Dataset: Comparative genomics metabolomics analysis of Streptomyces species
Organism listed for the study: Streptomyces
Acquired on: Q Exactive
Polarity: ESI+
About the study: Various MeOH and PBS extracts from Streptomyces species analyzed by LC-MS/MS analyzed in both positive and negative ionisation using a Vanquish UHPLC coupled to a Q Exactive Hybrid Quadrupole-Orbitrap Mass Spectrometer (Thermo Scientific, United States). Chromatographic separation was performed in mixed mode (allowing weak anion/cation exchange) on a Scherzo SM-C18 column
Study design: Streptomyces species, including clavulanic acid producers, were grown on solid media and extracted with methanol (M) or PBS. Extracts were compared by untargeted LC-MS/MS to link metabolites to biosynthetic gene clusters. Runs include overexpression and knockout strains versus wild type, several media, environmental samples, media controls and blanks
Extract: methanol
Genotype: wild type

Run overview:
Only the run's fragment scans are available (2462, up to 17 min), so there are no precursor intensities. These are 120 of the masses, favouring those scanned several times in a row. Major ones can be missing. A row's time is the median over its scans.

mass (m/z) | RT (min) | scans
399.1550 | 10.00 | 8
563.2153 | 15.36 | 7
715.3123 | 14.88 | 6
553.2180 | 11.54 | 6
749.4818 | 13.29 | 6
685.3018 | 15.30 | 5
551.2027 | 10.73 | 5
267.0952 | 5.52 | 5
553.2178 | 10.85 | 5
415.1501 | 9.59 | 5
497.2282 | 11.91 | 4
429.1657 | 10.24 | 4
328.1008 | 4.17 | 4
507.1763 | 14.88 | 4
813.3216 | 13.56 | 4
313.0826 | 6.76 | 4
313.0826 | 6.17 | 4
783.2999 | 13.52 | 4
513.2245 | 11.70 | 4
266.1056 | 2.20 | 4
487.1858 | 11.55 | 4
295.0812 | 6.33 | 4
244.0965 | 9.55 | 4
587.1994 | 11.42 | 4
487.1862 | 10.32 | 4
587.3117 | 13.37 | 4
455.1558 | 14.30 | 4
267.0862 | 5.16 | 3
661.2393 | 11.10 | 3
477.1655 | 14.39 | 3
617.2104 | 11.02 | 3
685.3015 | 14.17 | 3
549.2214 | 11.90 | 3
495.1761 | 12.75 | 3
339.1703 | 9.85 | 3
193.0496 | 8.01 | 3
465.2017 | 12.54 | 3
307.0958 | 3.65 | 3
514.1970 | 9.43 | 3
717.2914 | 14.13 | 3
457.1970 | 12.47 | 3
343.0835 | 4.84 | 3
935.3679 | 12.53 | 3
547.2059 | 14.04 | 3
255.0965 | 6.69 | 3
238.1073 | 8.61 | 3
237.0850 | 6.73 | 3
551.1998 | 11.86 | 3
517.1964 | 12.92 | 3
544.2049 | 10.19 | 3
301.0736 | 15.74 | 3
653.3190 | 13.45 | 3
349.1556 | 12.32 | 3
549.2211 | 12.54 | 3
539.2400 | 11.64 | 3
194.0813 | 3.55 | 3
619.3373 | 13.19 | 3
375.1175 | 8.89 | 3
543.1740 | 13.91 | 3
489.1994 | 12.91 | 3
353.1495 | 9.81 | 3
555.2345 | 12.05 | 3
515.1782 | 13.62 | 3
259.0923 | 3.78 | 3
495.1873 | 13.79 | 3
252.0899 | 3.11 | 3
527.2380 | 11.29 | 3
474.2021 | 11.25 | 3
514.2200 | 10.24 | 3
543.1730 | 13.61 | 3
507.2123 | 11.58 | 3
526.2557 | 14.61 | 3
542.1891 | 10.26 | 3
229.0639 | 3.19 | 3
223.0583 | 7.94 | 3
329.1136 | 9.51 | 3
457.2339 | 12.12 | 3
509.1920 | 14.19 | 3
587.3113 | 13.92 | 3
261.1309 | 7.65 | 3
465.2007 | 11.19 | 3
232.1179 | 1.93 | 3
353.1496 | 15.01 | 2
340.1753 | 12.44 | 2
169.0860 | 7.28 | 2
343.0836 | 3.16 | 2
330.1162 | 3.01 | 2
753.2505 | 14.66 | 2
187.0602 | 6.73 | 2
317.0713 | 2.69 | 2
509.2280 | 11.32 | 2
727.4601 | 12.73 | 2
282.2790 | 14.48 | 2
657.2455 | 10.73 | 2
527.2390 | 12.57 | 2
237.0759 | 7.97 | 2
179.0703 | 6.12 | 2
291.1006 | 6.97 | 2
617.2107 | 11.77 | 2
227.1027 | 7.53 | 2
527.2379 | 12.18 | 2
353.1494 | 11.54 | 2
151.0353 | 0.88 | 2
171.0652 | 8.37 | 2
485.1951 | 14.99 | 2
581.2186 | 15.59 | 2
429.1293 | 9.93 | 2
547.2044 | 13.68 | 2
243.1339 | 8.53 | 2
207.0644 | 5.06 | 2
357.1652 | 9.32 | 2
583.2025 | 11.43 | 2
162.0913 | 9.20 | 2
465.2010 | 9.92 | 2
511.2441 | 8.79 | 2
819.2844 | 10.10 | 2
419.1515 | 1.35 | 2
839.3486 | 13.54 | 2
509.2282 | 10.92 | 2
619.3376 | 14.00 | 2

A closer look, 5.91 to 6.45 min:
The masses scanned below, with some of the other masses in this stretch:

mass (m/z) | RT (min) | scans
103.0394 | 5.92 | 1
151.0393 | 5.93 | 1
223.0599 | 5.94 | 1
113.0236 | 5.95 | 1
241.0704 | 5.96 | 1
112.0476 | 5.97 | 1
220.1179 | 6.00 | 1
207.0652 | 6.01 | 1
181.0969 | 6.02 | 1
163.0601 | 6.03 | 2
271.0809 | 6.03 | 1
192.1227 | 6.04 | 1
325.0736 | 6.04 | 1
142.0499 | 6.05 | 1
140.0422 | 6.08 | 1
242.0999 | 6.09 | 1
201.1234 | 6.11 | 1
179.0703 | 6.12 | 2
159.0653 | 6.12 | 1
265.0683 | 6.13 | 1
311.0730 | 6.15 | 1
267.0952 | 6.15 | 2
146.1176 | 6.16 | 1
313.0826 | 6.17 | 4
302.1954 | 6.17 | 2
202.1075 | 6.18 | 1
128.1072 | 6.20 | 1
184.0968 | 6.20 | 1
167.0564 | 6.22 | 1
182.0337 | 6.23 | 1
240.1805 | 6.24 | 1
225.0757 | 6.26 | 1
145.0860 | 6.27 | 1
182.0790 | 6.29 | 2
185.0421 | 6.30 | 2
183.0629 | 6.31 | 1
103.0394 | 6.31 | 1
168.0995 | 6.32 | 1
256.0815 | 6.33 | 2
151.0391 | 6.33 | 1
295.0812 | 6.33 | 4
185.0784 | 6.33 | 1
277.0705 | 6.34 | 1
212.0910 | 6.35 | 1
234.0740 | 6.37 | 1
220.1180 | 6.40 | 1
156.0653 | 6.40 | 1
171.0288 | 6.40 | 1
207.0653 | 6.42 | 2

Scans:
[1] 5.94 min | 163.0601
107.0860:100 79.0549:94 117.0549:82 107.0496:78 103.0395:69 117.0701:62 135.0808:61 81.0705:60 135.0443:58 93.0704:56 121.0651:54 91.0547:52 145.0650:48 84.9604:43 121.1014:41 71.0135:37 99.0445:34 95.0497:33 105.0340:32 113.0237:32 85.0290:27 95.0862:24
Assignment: Composition C6H11O5+; not identified further.

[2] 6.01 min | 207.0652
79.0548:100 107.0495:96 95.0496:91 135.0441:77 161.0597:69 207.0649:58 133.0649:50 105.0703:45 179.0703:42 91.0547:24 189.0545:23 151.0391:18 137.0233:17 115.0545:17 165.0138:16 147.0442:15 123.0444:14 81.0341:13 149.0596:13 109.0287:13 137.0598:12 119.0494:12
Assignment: Composition C11H11O4+; not identified further.
Assigned peaks:
- m/z 79.0548 C6H7+
- m/z 81.0341 C5H5O+
- m/z 91.0547 C7H7+
- m/z 95.0496 C6H7O+
- m/z 105.0703 C8H9+
- m/z 107.0495 C7H7O+
- m/z 109.0287 C6H5O2+ loss of C5H6O2
- m/z 115.0545 C9H7+ loss of C2H4O4
- m/z 119.0494 C8H7O+ loss of C3H4O3
- m/z 123.0444 C7H7O2+ loss of C4H4O2
- m/z 133.0649 C9H9O+ loss of C2H2O3
- m/z 135.0441 C8H7O2+ loss of C3H4O2
- m/z 137.0233 C7H5O3+ loss of C4H6O
- m/z 137.0598 C8H9O2+ loss of C3H2O2
- m/z 147.0442 C9H7O2+ loss of C2H4O2
- m/z 149.0596 C9H9O2+ loss of C2H2O2
- m/z 151.0391 C8H7O3+ loss of C3H4O
- m/z 161.0597 C10H9O2+ loss of CH2O2
- m/z 179.0703 C10H11O3+ loss of CO
- m/z 189.0545 C11H9O3+ loss of H2O
- m/z 207.0649 C11H11O4+ precursor

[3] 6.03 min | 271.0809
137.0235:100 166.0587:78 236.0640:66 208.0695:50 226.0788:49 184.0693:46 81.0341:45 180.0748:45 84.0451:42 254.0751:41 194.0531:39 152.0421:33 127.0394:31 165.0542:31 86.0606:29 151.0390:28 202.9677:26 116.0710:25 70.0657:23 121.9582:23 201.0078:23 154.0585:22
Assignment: Low-mass fragments fit 151.0390 C8H7O3+, 127.0394 C6H7O3+, 116.0710 C5H10NO2+, 86.0606 C4H8NO+, 81.0341 C5H5O+, 70.0657 C4H8N+. Formula: undetermined. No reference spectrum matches.

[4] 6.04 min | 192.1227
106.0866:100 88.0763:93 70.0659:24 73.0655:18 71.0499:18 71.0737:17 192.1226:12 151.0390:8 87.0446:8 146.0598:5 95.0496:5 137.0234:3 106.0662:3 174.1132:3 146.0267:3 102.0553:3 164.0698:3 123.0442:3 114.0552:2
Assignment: C8H18NO4+; most likely C8H17NO4 as [M+H]+. No structure assigned.
Assigned peaks:
- m/z 70.0659 C4H8N+
- m/z 71.0499 C4H7O+
- m/z 73.0655 C4H9O+
- m/z 87.0446 C4H7O2+
- m/z 88.0763 C4H10NO+
- m/z 95.0496 C6H7O+
- m/z 106.0866 C4H12NO2+ loss of C4H6O2
- m/z 192.1226 C8H18NO4+ precursor

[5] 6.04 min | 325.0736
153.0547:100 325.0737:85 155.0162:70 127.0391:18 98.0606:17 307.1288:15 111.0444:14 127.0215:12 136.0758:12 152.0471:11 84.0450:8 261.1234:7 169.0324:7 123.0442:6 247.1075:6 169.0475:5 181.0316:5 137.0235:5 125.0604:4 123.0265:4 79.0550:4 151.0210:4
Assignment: Low-mass fragments fit 153.0547 C8H9O3+, 127.0391 C6H7O3+, 123.0442 C7H7O2+, 111.0444 C6H7O2+, 98.0606 C5H8NO+, 84.0450 C4H6NO+. Formula: undetermined. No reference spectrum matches.

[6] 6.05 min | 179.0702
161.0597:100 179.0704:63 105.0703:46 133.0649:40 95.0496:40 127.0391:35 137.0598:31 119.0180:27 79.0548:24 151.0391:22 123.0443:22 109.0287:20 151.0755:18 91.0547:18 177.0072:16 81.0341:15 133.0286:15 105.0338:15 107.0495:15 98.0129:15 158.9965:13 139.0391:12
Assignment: Composition C10H11O3+; not identified further.
Assigned peaks:
- m/z 79.0548 C6H7+
- m/z 81.0341 C5H5O+ loss of C5H6O2
- m/z 91.0547 C7H7+ loss of C3H4O3
- m/z 95.0496 C6H7O+ loss of C4H4O2
- m/z 105.0338 C7H5O+ loss of C3H6O2
- m/z 105.0703 C8H9+ loss of C2H2O3
- m/z 107.0495 C7H7O+ loss of C3H4O2
- m/z 109.0287 C6H5O2+ loss of C4H6O
- m/z 123.0443 C7H7O2+ loss of C3H4O
- m/z 127.0391 C6H7O3+ loss of C4H4
- m/z 133.0286 C8H5O2+ loss of C2H6O
- m/z 133.0649 C9H9O+ loss of CH2O2
- m/z 137.0598 C8H9O2+ loss of C2H2O
- m/z 139.0391 C7H7O3+ loss of C3H4
- m/z 151.0391 C8H7O3+ loss of C2H4
- m/z 151.0755 C9H11O2+ loss of CO
- m/z 161.0597 C10H9O2+ loss of H2O
- m/z 179.0704 C10H11O3+ precursor

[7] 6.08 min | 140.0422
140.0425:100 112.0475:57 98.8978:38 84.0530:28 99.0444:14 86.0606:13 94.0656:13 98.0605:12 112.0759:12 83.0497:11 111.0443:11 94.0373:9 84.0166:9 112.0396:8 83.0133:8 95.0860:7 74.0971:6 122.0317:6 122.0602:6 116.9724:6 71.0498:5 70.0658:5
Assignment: Precursor loses H2O to 122.0317, CO to 112.0475, CH2O2 to 94.0373. Low-mass fragments fit 94.0656 C6H8N+. Formula: undetermined. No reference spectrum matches.

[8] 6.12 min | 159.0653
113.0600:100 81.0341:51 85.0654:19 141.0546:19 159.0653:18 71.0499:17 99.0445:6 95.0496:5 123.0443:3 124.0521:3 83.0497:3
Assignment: C7H11O4+; most likely C7H10O4 as [M+H]+. No structure assigned.
Candidates for C7H10O4 [M+H]+, with the chance of each:
- 3-hydroxy-4-methoxy-2-methyl-2,3-dihydropyran-6-one, COC1=CC(=O)OC(C)C1O (0.22)
- COC1=CC(=O)C(O)CC1O (in silico) (0.05)
- other (0.73)
Assigned peaks:
- m/z 71.0499 C4H7O+ loss of C3H4O3
- m/z 81.0341 C5H5O+ loss of C2H6O3
- m/z 85.0654 C5H9O+ loss of C2H2O3
- m/z 95.0496 C6H7O+ loss of CH2O2 + H2O
- m/z 99.0445 C5H7O2+ loss of C2H4O2
- m/z 113.0600 C6H9O2+ loss of CH2O2
- m/z 141.0546 C7H9O3+ loss of H2O
- m/z 159.0653 C7H11O4+ precursor

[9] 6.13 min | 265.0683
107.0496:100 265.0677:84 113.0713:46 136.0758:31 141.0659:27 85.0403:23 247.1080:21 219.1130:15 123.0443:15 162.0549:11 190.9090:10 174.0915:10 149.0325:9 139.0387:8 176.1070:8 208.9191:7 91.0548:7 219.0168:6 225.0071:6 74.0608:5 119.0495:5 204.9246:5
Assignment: Tentative formulas, best first: C9H17N2O3S2+ 0.54. If right, neutral C9H16N2O3S2, [M+H]+. Under C9H17N2O3S2+: fragments: 141.0659 C6H9N2O2+, 139.0387 C7H7O3+, 136.0758 C8H10NO+, 123.0443 C7H7O2+, 119.0495 C8H7O+, 113.0713 C5H9N2O+, 107.0496 C7H7O+, 91.0548 C7H7+, 85.0403 C3H5N2O+, 74.0608 C3H8NO+. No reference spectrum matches.

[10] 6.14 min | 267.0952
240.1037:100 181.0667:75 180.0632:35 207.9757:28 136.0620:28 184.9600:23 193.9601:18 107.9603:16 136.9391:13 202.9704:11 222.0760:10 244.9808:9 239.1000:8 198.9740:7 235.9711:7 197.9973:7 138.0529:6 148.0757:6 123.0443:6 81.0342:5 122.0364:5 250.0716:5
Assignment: Composition C10H16N2NaO5+; not identified further. Another ion of the same compound would help confirm this. Much of the strong signal is not assigned to this ion.

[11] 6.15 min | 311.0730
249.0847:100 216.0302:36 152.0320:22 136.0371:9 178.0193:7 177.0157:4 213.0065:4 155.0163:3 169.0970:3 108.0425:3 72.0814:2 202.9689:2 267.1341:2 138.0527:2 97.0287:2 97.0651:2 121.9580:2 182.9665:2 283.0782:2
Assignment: Composition C12H16NaO8+; not identified further. A better scan would help confirm this. Much of the strong signal is not assigned to this ion.

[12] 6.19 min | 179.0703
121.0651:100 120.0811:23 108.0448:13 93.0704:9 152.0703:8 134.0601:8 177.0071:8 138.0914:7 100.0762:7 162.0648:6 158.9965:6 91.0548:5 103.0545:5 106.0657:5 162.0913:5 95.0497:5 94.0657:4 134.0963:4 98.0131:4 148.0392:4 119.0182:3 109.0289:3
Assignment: Tentative formulas, best first: C10H11O3+ 0.67. Under C10H11O3+: fragments: 121.0651 C8H9O+, 103.0545 C8H7+, 95.0497 C6H7O+, 93.0704 C7H9+, 91.0548 C7H7+. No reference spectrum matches.

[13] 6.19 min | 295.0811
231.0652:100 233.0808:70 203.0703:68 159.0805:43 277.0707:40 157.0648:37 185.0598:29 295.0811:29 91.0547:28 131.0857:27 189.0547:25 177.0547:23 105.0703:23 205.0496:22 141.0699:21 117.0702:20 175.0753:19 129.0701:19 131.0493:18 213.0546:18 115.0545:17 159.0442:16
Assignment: Composition C14H15O7+; not identified further.
Assigned peaks:
- m/z 91.0547 C7H7+
- m/z 105.0703 C8H9+
- m/z 115.0545 C9H7+
- m/z 117.0702 C9H9+
- m/z 129.0701 C10H9+
- m/z 131.0493 C9H7O+
- m/z 131.0857 C10H11+
- m/z 141.0699 C11H9+
- m/z 157.0648 C11H9O+
- m/z 159.0442 C10H7O2+
- m/z 159.0805 C11H11O+
- m/z 175.0753 C11H11O2+
- m/z 177.0547 C10H9O3+
- m/z 185.0598 C12H9O2+
- m/z 189.0547 C11H9O3+
- m/z 203.0703 C12H11O3+ loss of C2H4O4
- m/z 205.0496 C11H9O4+ loss of C3H6O3
- m/z 213.0546 C13H9O3+
- m/z 231.0652 C13H11O4+ loss of CH2O2 + H2O
- m/z 233.0808 C13H13O4+ loss of CH2O3
- m/z 277.0707 C14H13O6+ loss of H2O
- m/z 295.0811 C14H15O7+ precursor

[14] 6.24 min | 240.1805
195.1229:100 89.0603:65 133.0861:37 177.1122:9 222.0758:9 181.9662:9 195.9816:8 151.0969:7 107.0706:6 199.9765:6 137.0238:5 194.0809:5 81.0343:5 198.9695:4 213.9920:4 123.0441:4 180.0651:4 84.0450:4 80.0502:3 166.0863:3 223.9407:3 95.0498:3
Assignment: C10H26NO5+; most likely C10H22O5 as [M+NH4]+. No structure assigned. Class: Organooxygen compounds.
Candidates for C10H22O5 [M+NH4]+, with the chance of each:
- 3,6,9,12-Tetraoxatetradecan-1-ol, CCOCCOCCOCCOCCO (0.43)
- other (0.57)
Assigned peaks:
- m/z 81.0343 C5H5O+
- m/z 89.0603 C4H9O2+
- m/z 107.0706 C4H11O3+
- m/z 151.0969 C6H15O4+ loss of C4H11NO
- m/z 177.1122 C8H17O4+
- m/z 195.1229 C8H19O5+ loss of C2H7N

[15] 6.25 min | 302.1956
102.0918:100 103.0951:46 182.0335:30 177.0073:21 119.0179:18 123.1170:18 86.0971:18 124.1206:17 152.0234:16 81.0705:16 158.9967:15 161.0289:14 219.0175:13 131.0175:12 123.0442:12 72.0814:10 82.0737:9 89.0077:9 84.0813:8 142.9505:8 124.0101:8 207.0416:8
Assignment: Best ion formula, uncertain: C15H28NO5+.

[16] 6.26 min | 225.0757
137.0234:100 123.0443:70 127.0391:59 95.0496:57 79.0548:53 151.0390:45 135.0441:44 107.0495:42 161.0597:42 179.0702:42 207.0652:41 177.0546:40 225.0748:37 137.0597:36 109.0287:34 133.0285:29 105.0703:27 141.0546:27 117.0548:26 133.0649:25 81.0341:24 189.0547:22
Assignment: Composition C11H13O5+; not identified further.
Assigned peaks:
- m/z 79.0548 C6H7+
- m/z 81.0341 C5H5O+
- m/z 95.0496 C6H7O+
- m/z 105.0703 C8H9+
- m/z 107.0495 C7H7O+
- m/z 109.0287 C6H5O2+
- m/z 117.0548 C5H9O3+
- m/z 123.0443 C7H7O2+
- m/z 127.0391 C6H7O3+ loss of C5H6O2
- m/z 133.0285 C8H5O2+ loss of C3H8O3
- m/z 133.0649 C9H9O+ loss of C2H4O4
- m/z 135.0441 C8H7O2+ loss of C3H6O3
- m/z 137.0234 C7H5O3+ loss of C4H8O2
- m/z 137.0597 C8H9O2+ loss of C3H4O3
- m/z 141.0546 C7H9O3+ loss of C4H4O2
- m/z 151.0390 C8H7O3+ loss of C3H6O2
- m/z 161.0597 C10H9O2+ loss of CH2O2 + H2O
- m/z 177.0546 C10H9O3+ loss of CH4O2
- m/z 179.0702 C10H11O3+ loss of CH2O2
- m/z 189.0547 C11H9O3+ loss of 2 H2O
- m/z 207.0652 C11H11O4+ loss of H2O
- m/z 225.0748 C11H13O5+ precursor

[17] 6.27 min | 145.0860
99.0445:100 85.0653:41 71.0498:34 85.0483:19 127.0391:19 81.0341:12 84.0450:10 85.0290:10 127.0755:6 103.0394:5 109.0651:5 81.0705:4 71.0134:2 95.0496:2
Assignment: C7H13O3+; most likely C7H12O3 as [M+H]+. No structure assigned.
Candidates for C7H12O3 [M+H]+, with the chance of each:
- Ethyl levulinate, CCOC(=O)CCC(C)=O (0.26)
- other (0.74)
Assigned peaks:
- m/z 71.0498 C4H7O+ loss of C3H6O2
- m/z 81.0341 C5H5O+
- m/z 81.0705 C6H9+ loss of CH2O2 + H2O
- m/z 85.0290 C4H5O2+ loss of C3H8O
- m/z 85.0653 C5H9O+ loss of C2H4O2
- m/z 99.0445 C5H7O2+ loss of C2H6O
- m/z 103.0394 C4H7O3+ loss of C3H6
- m/z 109.0651 C7H9O+ loss of 2 H2O
- m/z 127.0755 C7H11O2+ loss of H2O

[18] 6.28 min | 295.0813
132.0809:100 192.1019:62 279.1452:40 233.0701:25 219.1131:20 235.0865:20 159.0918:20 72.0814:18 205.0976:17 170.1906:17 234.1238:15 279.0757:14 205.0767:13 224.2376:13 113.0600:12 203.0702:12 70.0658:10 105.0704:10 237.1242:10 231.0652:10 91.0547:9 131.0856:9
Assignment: Composition C14H15O7+; not identified further. A better scan would help confirm this. Much of the strong signal is not assigned to this ion.

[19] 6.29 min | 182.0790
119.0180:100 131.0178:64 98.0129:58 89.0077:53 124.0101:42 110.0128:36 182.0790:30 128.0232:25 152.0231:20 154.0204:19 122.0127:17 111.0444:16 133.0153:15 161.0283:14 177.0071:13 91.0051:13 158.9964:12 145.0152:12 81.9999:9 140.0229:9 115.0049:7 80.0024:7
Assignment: Composition C7H13NNaO3+; not identified further. Another ion of the same compound would help confirm this. Much of the strong signal is not assigned to this ion.

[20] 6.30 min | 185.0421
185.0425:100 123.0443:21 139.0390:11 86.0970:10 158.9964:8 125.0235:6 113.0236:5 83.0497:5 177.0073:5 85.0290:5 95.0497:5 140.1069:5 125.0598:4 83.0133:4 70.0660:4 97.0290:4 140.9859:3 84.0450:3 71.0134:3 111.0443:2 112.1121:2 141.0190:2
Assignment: Low-mass fragments fit 141.0190 C6H5O4+, 113.0236 C5H5O3+, 85.0290 C4H5O2+, 83.0497 C5H7O+. Formula: undetermined. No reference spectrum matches.

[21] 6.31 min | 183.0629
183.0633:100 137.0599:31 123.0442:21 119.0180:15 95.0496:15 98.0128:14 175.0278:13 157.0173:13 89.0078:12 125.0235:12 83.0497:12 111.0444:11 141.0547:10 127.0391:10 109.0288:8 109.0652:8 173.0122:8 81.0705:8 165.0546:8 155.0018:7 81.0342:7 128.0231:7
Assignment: Best ion formula, uncertain: C7H12NaO4+. Another ion of the same compound would help confirm this.

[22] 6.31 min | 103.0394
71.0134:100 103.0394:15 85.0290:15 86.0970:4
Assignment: C4H7O3+; most likely C4H6O3 as [M+H]+. No structure assigned.
Candidates for C4H6O3 [M+H]+, with the chance of each:
- Methyl 3-oxopropanoate, COC(=O)CC=O (0.10)
- Acetoacetic acid, CC(=O)CC(=O)O (0.03)
- other (0.87)
Assigned peaks:
- m/z 71.0134 C3H3O2+ loss of CH4O
- m/z 85.0290 C4H5O2+ loss of H2O
- m/z 103.0394 C4H7O3+ precursor

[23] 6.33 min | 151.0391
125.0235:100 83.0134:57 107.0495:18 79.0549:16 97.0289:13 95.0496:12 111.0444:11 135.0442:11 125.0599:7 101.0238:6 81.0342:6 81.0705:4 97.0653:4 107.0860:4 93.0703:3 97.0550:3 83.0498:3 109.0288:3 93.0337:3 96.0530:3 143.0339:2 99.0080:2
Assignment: Composition C8H7O3+; not identified further.
Assigned peaks:
- m/z 79.0549 C6H7+ loss of C2O3
- m/z 81.0342 C5H5O+ loss of C3H2O2
- m/z 83.0134 C4H3O2+ loss of C4H4O
- m/z 95.0496 C6H7O+ loss of C2O2
- m/z 97.0289 C5H5O2+ loss of C3H2O
- m/z 101.0238 C4H5O3+ loss of C4H2
- m/z 107.0495 C7H7O+ loss of CO2
- m/z 125.0235 C6H5O3+ loss of C2H2

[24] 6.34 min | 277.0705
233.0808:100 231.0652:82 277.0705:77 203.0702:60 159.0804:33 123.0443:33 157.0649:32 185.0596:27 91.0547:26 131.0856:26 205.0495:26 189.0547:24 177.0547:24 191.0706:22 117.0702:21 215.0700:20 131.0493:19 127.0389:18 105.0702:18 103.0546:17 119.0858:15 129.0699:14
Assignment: Ion C14H13O6+; neutral C14H12O6, RDBE 9; structure open.
Assigned peaks:
- m/z 91.0547 C7H7+
- m/z 103.0546 C8H7+
- m/z 105.0702 C8H9+
- m/z 117.0702 C9H9+
- m/z 123.0443 C7H7O2+
- m/z 127.0389 C6H7O3+
- m/z 129.0699 C10H9+
- m/z 131.0493 C9H7O+
- m/z 131.0856 C10H11+
- m/z 157.0649 C11H9O+
- m/z 159.0804 C11H11O+
- m/z 177.0547 C10H9O3+
- m/z 185.0596 C12H9O2+ loss of C2H4O4
- m/z 189.0547 C11H9O3+ loss of C3H4O3
- m/z 191.0706 C11H11O3+ loss of C3H2O3
- m/z 203.0702 C12H11O3+ loss of C2H2O3
- m/z 205.0495 C11H9O4+ loss of C3H4O2
- m/z 215.0700 C13H11O3+ loss of CH2O3
- m/z 231.0652 C13H11O4+ loss of CH2O2
- m/z 233.0808 C13H13O4+ loss of CO2
- m/z 277.0705 C14H13O6+ precursor

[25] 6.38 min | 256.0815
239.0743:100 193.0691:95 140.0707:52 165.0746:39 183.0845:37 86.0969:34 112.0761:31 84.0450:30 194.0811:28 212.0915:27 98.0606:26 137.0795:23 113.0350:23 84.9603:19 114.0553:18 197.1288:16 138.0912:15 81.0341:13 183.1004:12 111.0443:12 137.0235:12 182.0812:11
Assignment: Best ion formula, uncertain: C11H14NO6+.

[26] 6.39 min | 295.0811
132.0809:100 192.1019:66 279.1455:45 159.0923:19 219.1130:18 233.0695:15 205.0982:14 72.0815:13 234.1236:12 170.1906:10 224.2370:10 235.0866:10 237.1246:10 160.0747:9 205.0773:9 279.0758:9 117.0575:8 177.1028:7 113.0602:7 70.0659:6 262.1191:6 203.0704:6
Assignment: Composition C14H15O7+; not identified further. A better scan would help confirm this. Much of the strong signal is not assigned to this ion.

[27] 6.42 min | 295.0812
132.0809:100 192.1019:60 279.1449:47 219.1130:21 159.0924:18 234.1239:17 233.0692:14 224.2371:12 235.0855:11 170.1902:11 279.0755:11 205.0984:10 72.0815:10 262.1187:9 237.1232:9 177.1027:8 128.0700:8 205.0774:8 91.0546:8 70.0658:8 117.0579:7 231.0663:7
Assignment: Composition C14H15O7+; not identified further. A better scan would help confirm this. Much of the strong signal is not assigned to this ion.

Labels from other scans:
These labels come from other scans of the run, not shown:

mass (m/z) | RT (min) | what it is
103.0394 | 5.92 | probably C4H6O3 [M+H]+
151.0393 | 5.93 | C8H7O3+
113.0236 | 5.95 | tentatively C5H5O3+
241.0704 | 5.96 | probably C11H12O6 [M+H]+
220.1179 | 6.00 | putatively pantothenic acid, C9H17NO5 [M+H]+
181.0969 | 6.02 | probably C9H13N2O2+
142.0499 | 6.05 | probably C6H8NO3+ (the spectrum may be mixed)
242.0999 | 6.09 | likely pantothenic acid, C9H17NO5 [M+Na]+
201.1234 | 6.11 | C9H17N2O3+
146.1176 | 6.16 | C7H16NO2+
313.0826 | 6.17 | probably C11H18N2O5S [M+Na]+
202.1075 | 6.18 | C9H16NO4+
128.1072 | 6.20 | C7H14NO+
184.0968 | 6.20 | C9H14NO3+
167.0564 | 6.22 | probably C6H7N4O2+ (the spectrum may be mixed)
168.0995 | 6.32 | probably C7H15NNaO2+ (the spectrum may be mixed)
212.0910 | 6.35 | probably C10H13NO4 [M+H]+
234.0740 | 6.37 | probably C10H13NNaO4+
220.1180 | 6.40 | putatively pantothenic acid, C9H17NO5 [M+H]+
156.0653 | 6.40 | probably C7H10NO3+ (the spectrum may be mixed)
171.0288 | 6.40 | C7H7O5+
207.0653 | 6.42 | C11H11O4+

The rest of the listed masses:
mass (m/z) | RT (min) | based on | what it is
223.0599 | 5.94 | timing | probably [M+H-H2O]+ of the molecule that gives 241.0704 (C11H12O6)
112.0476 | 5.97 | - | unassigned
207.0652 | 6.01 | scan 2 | C11H11O4+
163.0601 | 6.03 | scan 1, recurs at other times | probably C6H11O5+ (perhaps background, or a peak's tail)
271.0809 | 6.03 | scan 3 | unassigned
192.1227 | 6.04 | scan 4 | probably C8H17NO4 [M+H]+
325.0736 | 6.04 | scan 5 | unassigned
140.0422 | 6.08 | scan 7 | unassigned
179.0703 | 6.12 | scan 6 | C10H11O3+
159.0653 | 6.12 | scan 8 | probably C7H10O4 [M+H]+
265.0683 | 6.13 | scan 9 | unassigned
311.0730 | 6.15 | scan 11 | probably C12H16NaO8+ (the spectrum may be mixed)
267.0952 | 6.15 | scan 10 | probably C10H16N2NaO5+ (the spectrum may be mixed)
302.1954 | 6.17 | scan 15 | tentatively C15H28NO5+
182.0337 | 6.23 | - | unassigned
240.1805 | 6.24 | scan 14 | probably C10H22O5 [M+NH4]+
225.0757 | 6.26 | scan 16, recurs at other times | C11H13O5+ (perhaps background, or a peak's tail)
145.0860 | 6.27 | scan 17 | probably C7H12O3 [M+H]+
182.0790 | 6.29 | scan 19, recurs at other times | probably C7H13NNaO3+ (the spectrum may be mixed) (perhaps background, or a peak's tail)
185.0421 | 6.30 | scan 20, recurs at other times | unassigned (perhaps background, or a peak's tail)
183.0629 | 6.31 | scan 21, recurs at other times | tentatively C7H12NaO4+ (perhaps background, or a peak's tail)
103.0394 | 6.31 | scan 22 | probably C4H6O3 [M+H]+
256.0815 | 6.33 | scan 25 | tentatively C11H14NO6+
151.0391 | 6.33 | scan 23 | C8H7O3+
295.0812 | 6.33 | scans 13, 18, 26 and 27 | C14H15O7+
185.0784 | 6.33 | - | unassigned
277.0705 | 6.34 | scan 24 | C14H13O6+

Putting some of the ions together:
- At 5.96 min, 2 masses probably come from one molecule, C11H12O6: 241.0704 [M+H]+ and 223.0599 [M+H-H2O]+.